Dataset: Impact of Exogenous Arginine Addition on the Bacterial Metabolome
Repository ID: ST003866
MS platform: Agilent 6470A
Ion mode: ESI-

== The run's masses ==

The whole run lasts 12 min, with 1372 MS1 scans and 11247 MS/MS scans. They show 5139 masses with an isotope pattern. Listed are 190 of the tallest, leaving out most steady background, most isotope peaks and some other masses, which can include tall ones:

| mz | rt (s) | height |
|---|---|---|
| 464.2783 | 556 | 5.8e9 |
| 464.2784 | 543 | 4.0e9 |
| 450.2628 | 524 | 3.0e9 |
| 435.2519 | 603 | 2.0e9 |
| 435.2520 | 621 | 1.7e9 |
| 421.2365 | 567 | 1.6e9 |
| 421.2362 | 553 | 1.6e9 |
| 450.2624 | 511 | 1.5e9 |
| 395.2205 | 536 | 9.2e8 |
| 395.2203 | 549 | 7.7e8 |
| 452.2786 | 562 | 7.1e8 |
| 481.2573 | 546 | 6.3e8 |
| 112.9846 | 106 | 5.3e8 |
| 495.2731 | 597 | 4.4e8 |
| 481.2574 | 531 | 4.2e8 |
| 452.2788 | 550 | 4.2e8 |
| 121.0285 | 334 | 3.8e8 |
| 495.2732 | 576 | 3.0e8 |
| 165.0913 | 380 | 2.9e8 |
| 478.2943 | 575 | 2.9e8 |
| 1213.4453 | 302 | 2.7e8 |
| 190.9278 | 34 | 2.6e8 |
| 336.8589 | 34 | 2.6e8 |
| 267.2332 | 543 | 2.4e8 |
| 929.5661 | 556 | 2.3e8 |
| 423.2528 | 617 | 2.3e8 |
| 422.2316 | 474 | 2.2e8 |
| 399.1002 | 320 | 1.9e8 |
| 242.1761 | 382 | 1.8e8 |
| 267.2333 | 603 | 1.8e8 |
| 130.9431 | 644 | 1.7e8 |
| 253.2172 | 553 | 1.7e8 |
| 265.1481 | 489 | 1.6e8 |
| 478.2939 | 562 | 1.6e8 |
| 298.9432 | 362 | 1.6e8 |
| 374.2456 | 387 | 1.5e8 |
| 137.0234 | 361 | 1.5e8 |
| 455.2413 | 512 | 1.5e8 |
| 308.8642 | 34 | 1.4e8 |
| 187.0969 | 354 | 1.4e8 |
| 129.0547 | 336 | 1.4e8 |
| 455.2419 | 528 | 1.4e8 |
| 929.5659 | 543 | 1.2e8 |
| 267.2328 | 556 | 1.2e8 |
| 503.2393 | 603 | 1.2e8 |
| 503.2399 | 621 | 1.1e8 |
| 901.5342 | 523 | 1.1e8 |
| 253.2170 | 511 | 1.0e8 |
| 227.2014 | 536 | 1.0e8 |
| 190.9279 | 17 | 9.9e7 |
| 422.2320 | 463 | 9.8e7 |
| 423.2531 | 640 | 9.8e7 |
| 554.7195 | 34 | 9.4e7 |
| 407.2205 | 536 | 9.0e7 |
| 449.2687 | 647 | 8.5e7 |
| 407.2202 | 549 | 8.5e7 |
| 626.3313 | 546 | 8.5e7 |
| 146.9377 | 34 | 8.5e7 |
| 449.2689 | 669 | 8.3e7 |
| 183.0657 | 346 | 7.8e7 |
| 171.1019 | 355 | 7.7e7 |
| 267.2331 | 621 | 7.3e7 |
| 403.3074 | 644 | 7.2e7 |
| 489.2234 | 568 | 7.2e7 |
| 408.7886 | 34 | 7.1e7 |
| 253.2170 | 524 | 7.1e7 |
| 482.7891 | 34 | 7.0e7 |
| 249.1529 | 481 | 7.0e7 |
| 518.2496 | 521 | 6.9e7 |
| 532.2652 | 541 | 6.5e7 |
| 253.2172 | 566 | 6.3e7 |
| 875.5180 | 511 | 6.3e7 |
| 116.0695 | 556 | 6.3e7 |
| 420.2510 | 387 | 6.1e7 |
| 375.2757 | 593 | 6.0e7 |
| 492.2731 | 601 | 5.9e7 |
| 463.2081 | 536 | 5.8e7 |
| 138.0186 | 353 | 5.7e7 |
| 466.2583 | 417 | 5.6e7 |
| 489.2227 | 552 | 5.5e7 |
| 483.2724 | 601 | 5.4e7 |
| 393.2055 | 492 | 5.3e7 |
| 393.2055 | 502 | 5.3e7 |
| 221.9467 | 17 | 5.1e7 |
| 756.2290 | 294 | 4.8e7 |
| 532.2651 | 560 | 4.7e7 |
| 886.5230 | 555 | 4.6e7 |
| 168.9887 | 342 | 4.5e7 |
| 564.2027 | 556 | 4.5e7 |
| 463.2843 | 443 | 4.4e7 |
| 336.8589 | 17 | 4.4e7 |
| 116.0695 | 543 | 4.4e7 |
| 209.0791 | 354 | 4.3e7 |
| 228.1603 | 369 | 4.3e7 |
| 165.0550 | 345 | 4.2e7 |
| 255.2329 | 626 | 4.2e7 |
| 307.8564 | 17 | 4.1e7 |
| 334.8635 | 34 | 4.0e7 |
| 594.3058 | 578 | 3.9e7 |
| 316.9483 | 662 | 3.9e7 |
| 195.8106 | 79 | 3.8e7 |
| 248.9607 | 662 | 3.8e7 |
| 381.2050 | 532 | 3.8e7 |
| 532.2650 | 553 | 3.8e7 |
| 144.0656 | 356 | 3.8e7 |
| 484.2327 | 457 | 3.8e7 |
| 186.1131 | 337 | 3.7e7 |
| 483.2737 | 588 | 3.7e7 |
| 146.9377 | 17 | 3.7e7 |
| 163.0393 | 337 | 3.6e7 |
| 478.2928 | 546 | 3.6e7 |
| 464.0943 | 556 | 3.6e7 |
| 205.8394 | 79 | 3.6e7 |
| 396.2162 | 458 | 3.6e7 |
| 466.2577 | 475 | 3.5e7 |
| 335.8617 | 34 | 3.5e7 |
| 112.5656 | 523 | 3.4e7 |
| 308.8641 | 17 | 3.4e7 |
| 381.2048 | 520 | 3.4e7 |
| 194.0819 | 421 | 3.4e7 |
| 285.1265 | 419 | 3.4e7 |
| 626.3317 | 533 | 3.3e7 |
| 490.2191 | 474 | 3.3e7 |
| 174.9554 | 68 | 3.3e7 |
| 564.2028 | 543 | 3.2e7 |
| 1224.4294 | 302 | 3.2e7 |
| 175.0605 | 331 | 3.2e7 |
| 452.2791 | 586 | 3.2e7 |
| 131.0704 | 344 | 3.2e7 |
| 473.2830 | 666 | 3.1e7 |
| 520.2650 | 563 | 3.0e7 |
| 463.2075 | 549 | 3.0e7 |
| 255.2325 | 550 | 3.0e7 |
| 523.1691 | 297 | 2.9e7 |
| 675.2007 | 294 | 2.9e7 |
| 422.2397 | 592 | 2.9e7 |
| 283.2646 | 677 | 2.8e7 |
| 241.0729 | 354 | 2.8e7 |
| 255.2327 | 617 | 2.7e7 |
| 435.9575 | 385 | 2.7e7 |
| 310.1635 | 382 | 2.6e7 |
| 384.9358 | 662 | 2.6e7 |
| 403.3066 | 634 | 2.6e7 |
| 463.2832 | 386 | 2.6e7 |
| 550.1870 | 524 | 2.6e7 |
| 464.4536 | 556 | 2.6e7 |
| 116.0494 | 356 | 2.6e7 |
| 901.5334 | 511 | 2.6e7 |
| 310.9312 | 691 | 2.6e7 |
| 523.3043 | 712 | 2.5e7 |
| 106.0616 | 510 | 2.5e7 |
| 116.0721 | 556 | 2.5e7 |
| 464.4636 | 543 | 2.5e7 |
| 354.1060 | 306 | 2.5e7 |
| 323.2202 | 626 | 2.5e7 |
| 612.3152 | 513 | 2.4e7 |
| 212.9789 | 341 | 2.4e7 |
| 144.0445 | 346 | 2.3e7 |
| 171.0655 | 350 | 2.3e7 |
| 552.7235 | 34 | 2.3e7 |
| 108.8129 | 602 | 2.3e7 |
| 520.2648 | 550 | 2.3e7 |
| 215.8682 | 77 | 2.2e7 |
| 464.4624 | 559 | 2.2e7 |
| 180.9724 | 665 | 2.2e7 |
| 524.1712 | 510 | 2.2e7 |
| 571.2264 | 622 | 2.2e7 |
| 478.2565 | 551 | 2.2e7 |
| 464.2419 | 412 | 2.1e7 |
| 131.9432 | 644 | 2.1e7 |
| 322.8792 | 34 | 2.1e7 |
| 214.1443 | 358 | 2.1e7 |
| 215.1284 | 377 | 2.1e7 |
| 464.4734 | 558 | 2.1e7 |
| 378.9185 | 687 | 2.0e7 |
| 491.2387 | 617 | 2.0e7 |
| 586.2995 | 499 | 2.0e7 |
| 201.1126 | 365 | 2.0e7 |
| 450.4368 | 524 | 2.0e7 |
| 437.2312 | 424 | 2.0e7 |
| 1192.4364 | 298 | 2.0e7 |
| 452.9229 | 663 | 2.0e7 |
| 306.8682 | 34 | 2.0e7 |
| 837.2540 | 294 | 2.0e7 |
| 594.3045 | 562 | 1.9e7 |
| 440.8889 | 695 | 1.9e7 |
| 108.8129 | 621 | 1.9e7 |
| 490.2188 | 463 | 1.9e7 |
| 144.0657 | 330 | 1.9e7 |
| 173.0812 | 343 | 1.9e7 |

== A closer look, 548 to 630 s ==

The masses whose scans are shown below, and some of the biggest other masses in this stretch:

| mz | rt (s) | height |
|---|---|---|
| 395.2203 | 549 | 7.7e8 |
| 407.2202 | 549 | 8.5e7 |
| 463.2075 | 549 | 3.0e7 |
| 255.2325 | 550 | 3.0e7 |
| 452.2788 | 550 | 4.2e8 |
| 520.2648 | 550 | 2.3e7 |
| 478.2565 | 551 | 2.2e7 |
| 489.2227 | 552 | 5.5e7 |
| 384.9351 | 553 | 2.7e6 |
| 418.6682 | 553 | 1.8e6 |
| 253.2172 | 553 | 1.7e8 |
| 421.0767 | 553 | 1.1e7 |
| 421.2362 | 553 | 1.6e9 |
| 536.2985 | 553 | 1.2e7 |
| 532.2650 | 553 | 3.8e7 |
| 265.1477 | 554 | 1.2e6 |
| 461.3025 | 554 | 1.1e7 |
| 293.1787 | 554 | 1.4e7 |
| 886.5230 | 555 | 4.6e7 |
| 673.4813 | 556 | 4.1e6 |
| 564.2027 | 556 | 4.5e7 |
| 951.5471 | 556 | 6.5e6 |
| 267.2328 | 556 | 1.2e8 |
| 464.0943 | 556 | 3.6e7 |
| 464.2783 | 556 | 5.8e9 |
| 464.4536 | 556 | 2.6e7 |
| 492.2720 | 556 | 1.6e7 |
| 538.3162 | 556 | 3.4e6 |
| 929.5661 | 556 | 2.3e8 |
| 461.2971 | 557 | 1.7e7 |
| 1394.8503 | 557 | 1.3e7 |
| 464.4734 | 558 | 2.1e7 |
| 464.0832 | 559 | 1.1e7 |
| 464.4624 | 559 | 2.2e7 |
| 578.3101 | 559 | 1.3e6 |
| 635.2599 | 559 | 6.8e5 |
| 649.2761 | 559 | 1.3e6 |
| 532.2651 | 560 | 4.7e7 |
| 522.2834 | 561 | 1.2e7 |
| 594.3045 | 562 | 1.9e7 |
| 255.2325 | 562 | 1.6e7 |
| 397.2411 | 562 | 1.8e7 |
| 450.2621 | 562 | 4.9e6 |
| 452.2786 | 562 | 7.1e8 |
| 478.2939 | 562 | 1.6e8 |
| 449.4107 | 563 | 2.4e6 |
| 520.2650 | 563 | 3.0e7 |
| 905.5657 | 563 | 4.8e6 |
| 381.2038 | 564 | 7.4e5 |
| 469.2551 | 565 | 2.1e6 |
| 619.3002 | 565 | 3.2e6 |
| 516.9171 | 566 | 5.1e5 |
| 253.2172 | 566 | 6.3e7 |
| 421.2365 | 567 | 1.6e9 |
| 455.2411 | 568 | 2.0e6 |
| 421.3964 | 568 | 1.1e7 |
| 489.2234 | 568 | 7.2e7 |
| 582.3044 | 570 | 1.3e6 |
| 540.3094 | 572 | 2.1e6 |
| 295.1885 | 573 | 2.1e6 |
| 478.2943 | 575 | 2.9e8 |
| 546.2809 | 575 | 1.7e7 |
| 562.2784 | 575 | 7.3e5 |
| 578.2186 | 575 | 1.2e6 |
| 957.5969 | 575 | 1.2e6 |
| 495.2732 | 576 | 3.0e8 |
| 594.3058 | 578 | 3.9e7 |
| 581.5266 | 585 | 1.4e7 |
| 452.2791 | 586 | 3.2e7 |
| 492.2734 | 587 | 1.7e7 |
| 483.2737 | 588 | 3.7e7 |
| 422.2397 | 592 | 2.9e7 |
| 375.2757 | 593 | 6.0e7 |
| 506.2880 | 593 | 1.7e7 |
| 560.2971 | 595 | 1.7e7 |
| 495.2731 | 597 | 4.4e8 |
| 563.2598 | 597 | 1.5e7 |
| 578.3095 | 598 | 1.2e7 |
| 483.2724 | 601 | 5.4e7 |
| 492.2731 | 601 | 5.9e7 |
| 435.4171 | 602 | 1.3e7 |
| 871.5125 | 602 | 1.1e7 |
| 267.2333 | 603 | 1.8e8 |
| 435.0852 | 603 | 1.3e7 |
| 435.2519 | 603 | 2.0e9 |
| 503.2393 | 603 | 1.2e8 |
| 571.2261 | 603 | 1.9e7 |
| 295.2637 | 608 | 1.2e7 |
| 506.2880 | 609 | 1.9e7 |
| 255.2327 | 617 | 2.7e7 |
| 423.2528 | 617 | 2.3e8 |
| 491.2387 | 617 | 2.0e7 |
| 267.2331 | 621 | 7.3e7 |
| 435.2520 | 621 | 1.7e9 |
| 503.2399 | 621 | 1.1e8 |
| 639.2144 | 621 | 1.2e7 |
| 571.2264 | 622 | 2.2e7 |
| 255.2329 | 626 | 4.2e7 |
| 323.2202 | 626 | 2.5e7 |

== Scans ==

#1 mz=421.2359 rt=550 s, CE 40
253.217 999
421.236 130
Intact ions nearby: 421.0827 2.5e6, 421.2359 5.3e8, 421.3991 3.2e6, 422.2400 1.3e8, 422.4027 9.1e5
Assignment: Tentative composition C20H38O7P-. Another ion of the same compound would help confirm this.

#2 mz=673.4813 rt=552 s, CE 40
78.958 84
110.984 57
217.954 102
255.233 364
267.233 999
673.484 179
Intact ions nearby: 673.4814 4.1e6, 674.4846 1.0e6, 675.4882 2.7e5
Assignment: Tentative composition C37H70O8P-. The call may need more than this one scan.

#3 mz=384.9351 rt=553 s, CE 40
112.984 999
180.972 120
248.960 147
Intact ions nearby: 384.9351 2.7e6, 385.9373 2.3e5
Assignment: Probably not a sample metabolite as such: salt cluster ion, C6O6F9Na2-. Confidence 0.96.

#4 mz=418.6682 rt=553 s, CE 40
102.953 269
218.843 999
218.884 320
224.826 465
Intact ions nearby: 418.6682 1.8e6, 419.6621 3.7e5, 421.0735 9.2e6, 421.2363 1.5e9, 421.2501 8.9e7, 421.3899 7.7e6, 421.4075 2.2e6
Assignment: Likely inorganic or metal-containing ion. Confidence 0.65.

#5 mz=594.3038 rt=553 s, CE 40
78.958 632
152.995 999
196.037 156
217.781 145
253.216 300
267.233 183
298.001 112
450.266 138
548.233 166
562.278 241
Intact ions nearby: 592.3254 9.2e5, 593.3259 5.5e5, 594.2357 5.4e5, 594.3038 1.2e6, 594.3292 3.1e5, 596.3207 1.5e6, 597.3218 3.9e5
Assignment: A weak lead: PS 21:1;O, C27H50NO11P, [M-H]-. Confidence 0.70.
Fragment ions:
562.278 C26H45NO10P- (CH4O lost)
548.233 C25H41O11P-•
253.216 C16H29O2-
196.037 C5H11NO5P-
152.995 C3H6O5P-
78.958 O3P-

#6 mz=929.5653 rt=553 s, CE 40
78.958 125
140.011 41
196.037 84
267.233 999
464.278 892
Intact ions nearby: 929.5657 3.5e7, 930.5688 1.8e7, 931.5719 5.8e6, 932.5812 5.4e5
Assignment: Composition C44H87N2O14P2-; not identified further. Confidence 0.97. Class: Glycerophospholipids.
Fragment ions:
196.037 C5H11NO5P-
140.011 C2H7NO4P-
78.958 O3P-

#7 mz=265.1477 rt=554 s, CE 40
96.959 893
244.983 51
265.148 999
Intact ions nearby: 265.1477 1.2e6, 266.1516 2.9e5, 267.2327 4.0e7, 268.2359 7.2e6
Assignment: [M-H]- of C12H26O4S; probably Dodecyl sulfate, CCCCCCCCCCCCOS(=O)(=O)O or a near isomer. Confidence 0.89. Class: Organic sulfuric acids and derivatives.
Fragment ions:
265.148 precursor
96.959 HO4S-

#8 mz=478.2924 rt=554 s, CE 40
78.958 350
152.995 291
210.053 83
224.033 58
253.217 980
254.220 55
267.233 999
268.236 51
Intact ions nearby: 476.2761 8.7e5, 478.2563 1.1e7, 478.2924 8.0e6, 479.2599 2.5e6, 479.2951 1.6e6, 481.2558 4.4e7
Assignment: C23H45NO7P-; most likely C23H46NO7P as [M-H]-. No structure assigned. Confidence 0.79. Class: Glycerophospholipids. The spectrum may be mixed.
Fragment ions:
253.217 C16H29O2-
224.033 C6H11NO6P-
210.053 C6H13NO5P-
152.995 C3H6O5P-
78.958 O3P-
Ranked candidates for C23H46NO7P [M-H]-:
CCCCCCCC=CCCCCCCCC(=O)OCC(O)COP(=O)(O)OCCNC (in silico) 0.13
CCCCCCC1CC1CCCCCCCC(=O)OCC(O)COP(=O)(O)OCCNC (in silico) 0.03
not listed 0.84

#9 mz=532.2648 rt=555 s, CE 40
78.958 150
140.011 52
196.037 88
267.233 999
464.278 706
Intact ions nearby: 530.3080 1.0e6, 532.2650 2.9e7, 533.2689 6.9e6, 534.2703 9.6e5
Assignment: Tentative composition C25H43NO9P-. Another ion of the same compound would help confirm this.

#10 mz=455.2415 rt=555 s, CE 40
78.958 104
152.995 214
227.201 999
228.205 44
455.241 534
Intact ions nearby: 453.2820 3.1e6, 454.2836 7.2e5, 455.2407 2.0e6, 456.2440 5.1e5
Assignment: A weak lead: LPG 14:0, C20H41O9P, [M-H]-. Confidence 0.90.
Fragment ions:
455.241 precursor
227.201 C14H27O2-
152.995 C3H6O5P-
78.958 O3P-

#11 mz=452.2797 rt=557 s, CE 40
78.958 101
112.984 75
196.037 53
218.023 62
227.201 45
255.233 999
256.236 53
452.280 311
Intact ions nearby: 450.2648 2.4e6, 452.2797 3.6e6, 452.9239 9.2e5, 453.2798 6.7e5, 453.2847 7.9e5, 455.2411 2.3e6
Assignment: Fragments are those of a lysophosphatidylethanolamine. Mass fits LPE 16:0, C21H44NO7P, as [M-H]-. Branching and the place of the chain on the backbone are not determined.
Fragment ions:
452.280 precursor
227.201 C14H27O2-
196.037 C5H11NO5P-
78.958 O3P-

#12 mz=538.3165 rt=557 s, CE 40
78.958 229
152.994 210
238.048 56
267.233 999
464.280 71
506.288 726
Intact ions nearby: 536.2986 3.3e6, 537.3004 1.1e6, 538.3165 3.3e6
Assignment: Tentative composition C25H49NO9P-. Another ion of the same compound would help confirm this. Confidence 0.56.
Fragment ions:
506.288 C24H45NO8P- (CH4O lost)
267.233 C17H31O2-
152.994 C3H6O5P-
78.958 O3P-

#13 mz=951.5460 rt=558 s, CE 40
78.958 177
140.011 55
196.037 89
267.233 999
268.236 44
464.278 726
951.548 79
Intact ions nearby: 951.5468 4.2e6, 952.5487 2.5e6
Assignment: Composition C44H86N2NaO14P2-; not identified further. Another ion of the same compound would help confirm this.

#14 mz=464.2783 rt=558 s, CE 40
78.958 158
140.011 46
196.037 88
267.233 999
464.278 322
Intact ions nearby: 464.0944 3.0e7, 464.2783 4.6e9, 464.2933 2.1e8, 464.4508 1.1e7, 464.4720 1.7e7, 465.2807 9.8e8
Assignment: lysophosphatidylethanolamine; LPE 17:1; C22H44NO7P; [M-H]-.
Fragment ions:
464.278 precursor
196.037 C5H11NO5P-
140.011 C2H7NO4P-
78.958 O3P-

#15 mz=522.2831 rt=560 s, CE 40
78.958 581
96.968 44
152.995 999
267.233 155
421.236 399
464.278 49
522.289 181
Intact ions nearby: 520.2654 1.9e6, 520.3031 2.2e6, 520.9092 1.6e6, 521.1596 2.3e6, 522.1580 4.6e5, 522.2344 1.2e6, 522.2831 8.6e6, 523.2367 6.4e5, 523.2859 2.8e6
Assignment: [M-H]- of LPS 18:1, C24H46NO9P. Confidence 0.97.
Fragment ions:
267.233 C17H31O2-
152.995 C3H6O5P-
96.968 H2O4P-
78.958 O3P-

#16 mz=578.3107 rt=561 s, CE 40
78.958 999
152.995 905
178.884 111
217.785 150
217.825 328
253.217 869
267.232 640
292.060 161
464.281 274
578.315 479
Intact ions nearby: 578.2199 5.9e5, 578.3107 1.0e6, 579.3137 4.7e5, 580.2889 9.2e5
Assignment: C27H49NO10P-; most likely C27H50NO10P as [M-H]-. No structure assigned. Confidence 0.90. Class: Glycerophospholipids.
Fragment ions:
267.232 C17H31O2-
253.217 C16H29O2-
152.995 C3H6O5P-
78.958 O3P-
Ranked candidates for C27H50NO10P [M-H]-:
CCCCCCC=CCCCCCCCC(=O)OCC(O)COP(=O)(O)OCC(NC(=O)CCCC)C(=O)O 0.14
CCCCCCC=CCCCCCCCC(=O)NC(COP(=O)(O)OCC(O)COC(=O)CCCC)C(=O)O 0.03
not listed 0.83

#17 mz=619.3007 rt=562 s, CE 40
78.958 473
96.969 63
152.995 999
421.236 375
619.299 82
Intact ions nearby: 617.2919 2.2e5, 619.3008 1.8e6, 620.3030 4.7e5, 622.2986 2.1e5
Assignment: Candidate ion formulas, none certain: C33H48O9P-, score 0.20. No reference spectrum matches.

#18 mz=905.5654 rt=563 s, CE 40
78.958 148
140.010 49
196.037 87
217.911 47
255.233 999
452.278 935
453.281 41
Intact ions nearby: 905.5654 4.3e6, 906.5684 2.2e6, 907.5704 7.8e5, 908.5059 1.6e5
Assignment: Elutes with scan 11, and the two masses fit one molecule, C21H44NO7P, as [M-H]- there and [2M-H]- here. The ion is then C42H87N2O14P2-.
Fragment ions:
452.278 C28H38NO4-
255.233 C16H31O2-
196.037 C5H11NO5P-
140.010 C2H7NO4P-
78.958 O3P-

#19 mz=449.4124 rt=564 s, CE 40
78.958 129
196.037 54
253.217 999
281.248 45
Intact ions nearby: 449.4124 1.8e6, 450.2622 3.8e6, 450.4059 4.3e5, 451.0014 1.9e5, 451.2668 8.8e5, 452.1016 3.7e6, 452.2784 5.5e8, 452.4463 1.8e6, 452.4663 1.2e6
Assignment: Candidate ion formulas, none certain: C28H53N2O2-, score 0.39. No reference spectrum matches.

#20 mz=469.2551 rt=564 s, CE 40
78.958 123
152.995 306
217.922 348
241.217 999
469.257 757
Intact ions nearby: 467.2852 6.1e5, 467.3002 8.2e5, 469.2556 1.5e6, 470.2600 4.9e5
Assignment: Likely the lipid LPG 15:0 (C21H43O9P, [M-H]-). Confidence 0.81.
Fragment ions:
469.257 precursor
241.217 C15H29O2-
152.995 C3H6O5P-
78.958 O3P-

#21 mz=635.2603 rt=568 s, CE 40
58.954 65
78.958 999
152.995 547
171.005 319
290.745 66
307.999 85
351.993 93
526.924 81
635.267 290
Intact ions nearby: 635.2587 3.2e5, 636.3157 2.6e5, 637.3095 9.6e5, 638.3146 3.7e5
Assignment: Candidate ion formulas, none certain: C25H49O14P2-, score 0.24. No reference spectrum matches.

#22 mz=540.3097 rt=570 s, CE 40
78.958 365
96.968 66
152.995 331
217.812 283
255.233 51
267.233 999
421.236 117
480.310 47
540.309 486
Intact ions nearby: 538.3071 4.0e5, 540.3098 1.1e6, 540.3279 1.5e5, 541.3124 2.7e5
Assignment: Formula only (level 4): C28H48NO7P, [M-H]-.
Fragment ions:
540.309 precursor
267.233 C17H31O2-
255.233 C16H31O2-
152.995 C3H6O5P-
96.968 H2O4P-
78.958 O3P-

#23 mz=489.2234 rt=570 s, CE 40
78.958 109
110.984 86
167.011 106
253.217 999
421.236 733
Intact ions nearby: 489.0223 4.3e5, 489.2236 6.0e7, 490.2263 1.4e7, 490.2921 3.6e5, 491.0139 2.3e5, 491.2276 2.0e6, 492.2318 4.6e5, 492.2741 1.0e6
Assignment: C21H39NaO9P-; most likely C20H39O7P as [M-H+HCOONa]-. No structure assigned. Confidence 0.90. Class: Glycerophospholipids. Another ion of the same compound would help confirm this.
Fragment ions:
253.217 C16H29O2-
78.958 O3P-

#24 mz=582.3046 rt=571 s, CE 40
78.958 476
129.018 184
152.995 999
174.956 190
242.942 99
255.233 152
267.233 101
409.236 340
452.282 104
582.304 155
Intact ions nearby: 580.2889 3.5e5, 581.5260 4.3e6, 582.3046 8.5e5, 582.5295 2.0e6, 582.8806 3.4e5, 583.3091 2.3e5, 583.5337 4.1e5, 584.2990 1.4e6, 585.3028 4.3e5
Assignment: Composition C26H49NO11P-; not identified further. Confidence 0.93. Class: Glycerophospholipids.
Fragment ions:
582.304 precursor
409.236 C19H38O7P-
152.995 C3H6O5P-
129.018 C5H5O4-
78.958 O3P-

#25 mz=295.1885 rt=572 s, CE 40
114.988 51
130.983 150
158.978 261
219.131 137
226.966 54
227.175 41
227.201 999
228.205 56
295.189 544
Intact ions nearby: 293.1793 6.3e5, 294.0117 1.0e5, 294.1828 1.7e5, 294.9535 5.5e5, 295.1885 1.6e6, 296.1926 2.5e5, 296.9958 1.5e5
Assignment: Tentative composition C17H27O4-. Confidence 0.56.

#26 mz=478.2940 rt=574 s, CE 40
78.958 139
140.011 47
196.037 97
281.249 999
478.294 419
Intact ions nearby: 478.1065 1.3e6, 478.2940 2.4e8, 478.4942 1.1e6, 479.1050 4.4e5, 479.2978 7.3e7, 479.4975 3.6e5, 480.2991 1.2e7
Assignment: Level 3: LPE 18:1 | C23H46NO7P | [M-H]-.
Fragment ions:
478.294 precursor
196.037 C5H11NO5P-
140.011 C2H7NO4P-
78.958 O3P-

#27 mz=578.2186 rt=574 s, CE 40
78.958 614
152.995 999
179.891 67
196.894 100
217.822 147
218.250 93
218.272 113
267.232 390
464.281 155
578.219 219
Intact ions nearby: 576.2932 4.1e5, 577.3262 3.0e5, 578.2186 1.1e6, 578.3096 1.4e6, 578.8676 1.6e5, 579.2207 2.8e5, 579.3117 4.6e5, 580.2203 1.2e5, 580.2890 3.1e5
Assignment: Candidate ion formulas, none certain: C28H37NO10P-, score 0.16. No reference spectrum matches. The spectrum may be mixed.

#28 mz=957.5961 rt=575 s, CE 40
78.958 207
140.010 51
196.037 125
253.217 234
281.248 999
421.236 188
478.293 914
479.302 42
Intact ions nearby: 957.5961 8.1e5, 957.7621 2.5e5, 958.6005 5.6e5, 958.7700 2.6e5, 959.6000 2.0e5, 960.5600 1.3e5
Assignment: Appears at about the same time as scan 26, and the two masses fit one molecule, C23H46NO7P, as [M-H]- there and [2M-H]- here. That would make the ion C46H91N2O14P2-.
Fragment ions:
281.248 C18H33O2-
253.217 C16H29O2-
196.037 C5H11NO5P-
140.010 C2H7NO4P-
78.958 O3P-

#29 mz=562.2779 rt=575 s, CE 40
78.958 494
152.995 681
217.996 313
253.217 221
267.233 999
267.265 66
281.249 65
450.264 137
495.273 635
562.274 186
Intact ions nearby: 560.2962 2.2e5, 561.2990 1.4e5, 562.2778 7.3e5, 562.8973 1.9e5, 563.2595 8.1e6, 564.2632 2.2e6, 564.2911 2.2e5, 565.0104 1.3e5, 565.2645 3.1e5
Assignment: Tentative composition C26H45NO10P-. Another ion of the same compound would help confirm this.

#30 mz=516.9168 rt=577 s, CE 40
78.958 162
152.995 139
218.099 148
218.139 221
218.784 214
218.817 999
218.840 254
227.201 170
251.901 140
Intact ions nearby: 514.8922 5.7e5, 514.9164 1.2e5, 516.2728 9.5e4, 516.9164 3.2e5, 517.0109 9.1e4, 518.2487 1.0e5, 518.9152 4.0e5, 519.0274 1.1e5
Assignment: Likely inorganic or metal-containing ion. Confidence 0.65.

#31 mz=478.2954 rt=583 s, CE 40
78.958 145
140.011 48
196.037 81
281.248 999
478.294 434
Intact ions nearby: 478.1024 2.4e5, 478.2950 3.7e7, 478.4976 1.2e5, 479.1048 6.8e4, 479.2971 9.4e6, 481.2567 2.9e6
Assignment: [M-H]- of LPE 18:1, C23H46NO7P (rule-based lipid annotation).
Fragment ions:
478.294 precursor
281.248 C18H33O2-
196.037 C5H11NO5P-
140.011 C2H7NO4P-
78.958 O3P-

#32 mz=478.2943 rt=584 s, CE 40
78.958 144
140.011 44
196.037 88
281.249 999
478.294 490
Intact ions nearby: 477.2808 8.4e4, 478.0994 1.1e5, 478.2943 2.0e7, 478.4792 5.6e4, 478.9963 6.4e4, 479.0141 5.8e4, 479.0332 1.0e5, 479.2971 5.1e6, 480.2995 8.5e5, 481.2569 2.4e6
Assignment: lysophosphatidylethanolamine; LPE 18:1; C23H46NO7P; [M-H]-.
Fragment ions:
478.294 precursor
196.037 C5H11NO5P-
140.011 C2H7NO4P-
78.958 O3P-

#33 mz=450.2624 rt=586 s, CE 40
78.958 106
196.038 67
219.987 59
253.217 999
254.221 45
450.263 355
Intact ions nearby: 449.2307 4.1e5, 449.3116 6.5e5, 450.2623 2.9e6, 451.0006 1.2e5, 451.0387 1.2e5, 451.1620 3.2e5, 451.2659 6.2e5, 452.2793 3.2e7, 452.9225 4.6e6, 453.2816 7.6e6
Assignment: Fragments are those of a lysophosphatidylethanolamine. Mass fits LPE 16:1, C21H42NO7P, as [M-H]-. The chain is known only by its carbons and double bonds.
Fragment ions:
450.263 precursor
253.217 C16H29O2-
78.958 O3P-

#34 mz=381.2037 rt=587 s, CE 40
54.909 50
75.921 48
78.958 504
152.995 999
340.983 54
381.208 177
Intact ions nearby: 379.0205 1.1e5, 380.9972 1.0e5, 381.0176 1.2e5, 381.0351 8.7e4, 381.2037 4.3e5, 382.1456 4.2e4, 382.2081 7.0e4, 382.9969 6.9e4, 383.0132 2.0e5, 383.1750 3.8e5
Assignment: [M-H]- of LPA 14:0, C17H35O7P. Confidence 0.92.
Fragment ions:
152.995 C3H6O5P-
78.958 O3P-

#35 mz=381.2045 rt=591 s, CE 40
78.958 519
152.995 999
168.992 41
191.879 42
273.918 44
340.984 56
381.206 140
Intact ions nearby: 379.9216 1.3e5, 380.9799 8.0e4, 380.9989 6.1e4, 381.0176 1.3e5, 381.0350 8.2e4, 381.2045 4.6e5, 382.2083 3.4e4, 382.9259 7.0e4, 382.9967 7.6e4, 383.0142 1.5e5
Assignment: [M-H]- of LPA 14:0, C17H35O7P. Confidence 0.92.
Fragment ions:
381.206 precursor
152.995 C3H6O5P-
78.958 O3P-

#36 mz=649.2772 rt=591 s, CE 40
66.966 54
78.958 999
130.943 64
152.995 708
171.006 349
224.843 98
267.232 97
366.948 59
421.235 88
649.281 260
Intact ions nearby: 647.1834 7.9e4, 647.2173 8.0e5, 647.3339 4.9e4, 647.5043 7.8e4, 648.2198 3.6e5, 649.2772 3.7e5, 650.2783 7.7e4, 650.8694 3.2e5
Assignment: Candidate ion formulas, none certain: C33H46O11P-, score 0.44. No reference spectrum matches.

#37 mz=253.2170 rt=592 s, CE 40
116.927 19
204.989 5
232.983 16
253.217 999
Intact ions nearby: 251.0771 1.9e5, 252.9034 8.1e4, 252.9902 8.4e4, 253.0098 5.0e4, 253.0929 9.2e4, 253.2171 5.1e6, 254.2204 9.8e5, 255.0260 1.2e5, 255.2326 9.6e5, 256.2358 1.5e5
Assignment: This mass peaks at the same time as that of scan 23, whose fragments include this mass, so it may be a piece formed before the scan. From this scan alone: Tentative composition C16H29O2-.

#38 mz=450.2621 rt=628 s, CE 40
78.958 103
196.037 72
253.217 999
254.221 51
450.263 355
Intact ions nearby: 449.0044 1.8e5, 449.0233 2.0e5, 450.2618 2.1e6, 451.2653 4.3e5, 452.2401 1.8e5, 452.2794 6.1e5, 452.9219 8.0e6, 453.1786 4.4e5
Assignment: Level 3: LPE 16:1 | C21H42NO7P | [M-H]-.
Fragment ions:
450.263 precursor
253.217 C16H29O2-
196.037 C5H11NO5P-
78.958 O3P-

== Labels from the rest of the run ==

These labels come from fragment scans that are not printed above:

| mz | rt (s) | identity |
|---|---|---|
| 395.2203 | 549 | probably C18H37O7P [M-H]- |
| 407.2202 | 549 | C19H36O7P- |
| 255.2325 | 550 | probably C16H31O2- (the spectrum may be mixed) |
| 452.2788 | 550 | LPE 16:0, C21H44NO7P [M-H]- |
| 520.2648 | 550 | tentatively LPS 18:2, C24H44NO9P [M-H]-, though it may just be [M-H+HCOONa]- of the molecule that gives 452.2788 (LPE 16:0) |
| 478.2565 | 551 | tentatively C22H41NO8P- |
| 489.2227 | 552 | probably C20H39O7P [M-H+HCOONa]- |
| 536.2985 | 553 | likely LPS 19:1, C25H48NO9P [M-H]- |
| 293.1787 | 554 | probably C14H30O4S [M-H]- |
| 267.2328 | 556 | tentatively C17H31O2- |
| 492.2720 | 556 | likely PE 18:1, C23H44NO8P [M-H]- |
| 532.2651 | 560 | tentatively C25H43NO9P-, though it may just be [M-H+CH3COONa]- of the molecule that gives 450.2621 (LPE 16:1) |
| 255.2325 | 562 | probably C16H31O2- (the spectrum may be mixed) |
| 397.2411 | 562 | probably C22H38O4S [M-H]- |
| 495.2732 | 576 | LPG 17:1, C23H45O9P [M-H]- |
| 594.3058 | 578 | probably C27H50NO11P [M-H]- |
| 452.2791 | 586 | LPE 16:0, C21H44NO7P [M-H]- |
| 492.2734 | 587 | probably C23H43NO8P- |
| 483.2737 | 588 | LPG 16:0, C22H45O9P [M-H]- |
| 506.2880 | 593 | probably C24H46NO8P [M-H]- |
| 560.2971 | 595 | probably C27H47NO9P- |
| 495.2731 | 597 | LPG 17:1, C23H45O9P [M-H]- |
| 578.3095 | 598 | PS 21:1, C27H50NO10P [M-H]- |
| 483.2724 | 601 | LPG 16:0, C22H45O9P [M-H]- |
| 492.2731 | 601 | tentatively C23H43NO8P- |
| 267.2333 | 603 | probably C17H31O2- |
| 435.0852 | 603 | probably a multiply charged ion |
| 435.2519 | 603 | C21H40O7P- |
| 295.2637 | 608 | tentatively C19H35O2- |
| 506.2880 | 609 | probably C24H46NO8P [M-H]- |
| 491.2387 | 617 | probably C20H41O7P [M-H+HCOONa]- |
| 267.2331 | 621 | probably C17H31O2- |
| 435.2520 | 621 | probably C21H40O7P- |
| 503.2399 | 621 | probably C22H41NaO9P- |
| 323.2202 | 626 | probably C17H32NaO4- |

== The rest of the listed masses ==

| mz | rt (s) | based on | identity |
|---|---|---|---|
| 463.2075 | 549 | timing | probably [M-H+HCOONa]- of the molecule that gives 395.2203 (C18H37O7P) |
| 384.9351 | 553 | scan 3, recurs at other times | probably a salt cluster ion (perhaps background, or a peak's tail) |
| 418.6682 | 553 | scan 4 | probably an inorganic or metal-containing ion |
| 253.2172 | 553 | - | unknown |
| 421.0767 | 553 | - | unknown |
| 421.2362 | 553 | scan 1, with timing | probably [M-H]- of the molecule that gives 489.2227 (C20H39O7P) |
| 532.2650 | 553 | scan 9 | tentatively C25H43NO9P- |
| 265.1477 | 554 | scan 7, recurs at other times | likely Dodecyl sulfate or an isomer, C12H26O4S [M-H]-, usually a lab contaminant (perhaps background, or a peak's tail) |
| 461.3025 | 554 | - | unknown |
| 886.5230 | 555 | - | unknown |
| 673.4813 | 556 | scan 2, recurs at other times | tentatively C37H70O8P- (perhaps background, or a peak's tail) |
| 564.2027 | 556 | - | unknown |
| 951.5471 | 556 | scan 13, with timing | probably [2M+Na-2H]- of the molecule that gives 464.2783 (LPE 17:1) |
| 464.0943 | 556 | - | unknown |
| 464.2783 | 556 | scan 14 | LPE 17:1, C22H44NO7P [M-H]- |
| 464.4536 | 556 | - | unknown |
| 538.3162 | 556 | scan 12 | tentatively C25H49NO9P- |
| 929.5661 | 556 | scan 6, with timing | probably [2M-H]- of the molecule that gives 464.2783 (LPE 17:1) |
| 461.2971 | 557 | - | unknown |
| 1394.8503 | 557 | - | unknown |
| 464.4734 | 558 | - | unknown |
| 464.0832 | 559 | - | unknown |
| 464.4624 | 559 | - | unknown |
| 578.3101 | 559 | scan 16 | probably C27H50NO10P [M-H]- |
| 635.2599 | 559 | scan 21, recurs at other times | unknown (perhaps background, or a peak's tail) |
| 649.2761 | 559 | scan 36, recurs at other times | unknown (perhaps background, or a peak's tail) |
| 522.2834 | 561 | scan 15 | LPS 18:1, C24H46NO9P [M-H]- |
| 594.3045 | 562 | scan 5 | tentatively PS 21:1;O, C27H50NO11P [M-H]- |
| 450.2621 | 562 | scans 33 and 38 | LPE 16:1, C21H42NO7P [M-H]- |
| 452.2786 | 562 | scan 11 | LPE 16:0, C21H44NO7P [M-H]- |
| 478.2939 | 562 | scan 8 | probably C23H46NO7P [M-H]- (the spectrum may be mixed) |
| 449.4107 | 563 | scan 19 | unknown |
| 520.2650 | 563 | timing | probably [M-H+HCOONa]- of the molecule that gives 452.2786 (LPE 16:0) |
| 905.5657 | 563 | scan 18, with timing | probably [2M-H]- of the molecule that gives 452.2786 (LPE 16:0) |
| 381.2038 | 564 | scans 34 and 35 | LPA 14:0, C17H35O7P [M-H]- |
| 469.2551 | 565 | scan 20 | likely LPG 15:0, C21H43O9P [M-H]- |
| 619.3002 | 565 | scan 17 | unknown |
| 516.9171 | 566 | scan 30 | probably an inorganic or metal-containing ion |
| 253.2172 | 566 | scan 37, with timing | C16H29O2-, probably an in-source fragment of the molecule that gives 489.2234 (C20H39O7P) |
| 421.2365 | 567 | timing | probably [M-H]- of the molecule that gives 489.2234 (C20H39O7P) |
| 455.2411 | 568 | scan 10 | tentatively LPG 14:0, C20H41O9P [M-H]- |
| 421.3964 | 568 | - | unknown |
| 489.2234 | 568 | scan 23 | probably C20H39O7P [M-H+HCOONa]- |
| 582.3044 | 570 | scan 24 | C26H49NO11P- |
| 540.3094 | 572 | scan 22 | probably C28H48NO7P [M-H]- |
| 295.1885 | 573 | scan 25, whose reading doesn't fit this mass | unknown |
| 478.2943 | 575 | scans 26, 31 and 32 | LPE 18:1, C23H46NO7P [M-H]- |
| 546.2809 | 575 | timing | probably [M-H+HCOONa]- of the molecule that gives 478.2943 (LPE 18:1) |
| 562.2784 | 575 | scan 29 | tentatively C26H45NO10P- |
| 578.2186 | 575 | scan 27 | unknown |
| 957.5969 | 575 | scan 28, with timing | probably [2M-H]- of the molecule that gives 478.2943 (LPE 18:1) |
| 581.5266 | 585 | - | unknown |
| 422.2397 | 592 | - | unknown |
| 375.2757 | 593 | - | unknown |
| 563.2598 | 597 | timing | probably [M-H+HCOONa]- of the molecule that gives 495.2731 (LPG 17:1) |
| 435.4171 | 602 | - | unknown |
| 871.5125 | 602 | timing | probably [2M-H]- of the molecule that gives 435.2519 (C21H41O7P) |
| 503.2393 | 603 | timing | probably [M-H+HCOONa]- of the molecule that gives 435.2519 (C21H41O7P) |
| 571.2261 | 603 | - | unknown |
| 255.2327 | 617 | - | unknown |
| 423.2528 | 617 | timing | probably [M-H]- of the molecule that gives 491.2387 (C20H41O7P) |
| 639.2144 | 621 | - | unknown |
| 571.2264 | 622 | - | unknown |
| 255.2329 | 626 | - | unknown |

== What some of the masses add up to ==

- At 549 s, 2 masses probably come from one molecule, C18H37O7P: 395.2203 [M-H]- and 463.2075 [M-H+HCOONa]-.
- At 552 s, 2 masses probably come from one molecule, C20H39O7P: 489.2227 [M-H+HCOONa]- and 421.2362 [M-H]-.
- At 556 s, 3 masses probably come from one molecule, LPE 17:1 (C22H44NO7P): 464.2783 [M-H]-, 929.5661 [2M-H]- and 951.5471 [2M+Na-2H]-.
- At 562 s, 3 masses probably come from one molecule, LPE 16:0 (C21H44NO7P): 452.2786 [M-H]-, 520.2650 [M-H+HCOONa]- and 905.5657 [2M-H]-.
- At 568 s, 3 masses probably come from one molecule, C20H39O7P: 489.2234 [M-H+HCOONa]-, 421.2365 [M-H]- and 253.2172 fragment.
- At 575 s, 3 masses probably come from one molecule, LPE 18:1 (C23H46NO7P): 478.2943 [M-H]-, 546.2809 [M-H+HCOONa]- and 957.5969 [2M-H]-.
- At 597 s, 2 masses probably come from one molecule, LPG 17:1 (C23H45O9P): 495.2731 [M-H]- and 563.2598 [M-H+HCOONa]-.
- At 603 s, 3 masses probably come from one molecule, C21H41O7P: 435.2519 [M-H]-, 503.2393 [M-H+HCOONa]- and 871.5125 [2M-H]-.
- At 617 s, 2 masses probably come from one molecule, C20H41O7P: 491.2387 [M-H+HCOONa]- and 423.2528 [M-H]-.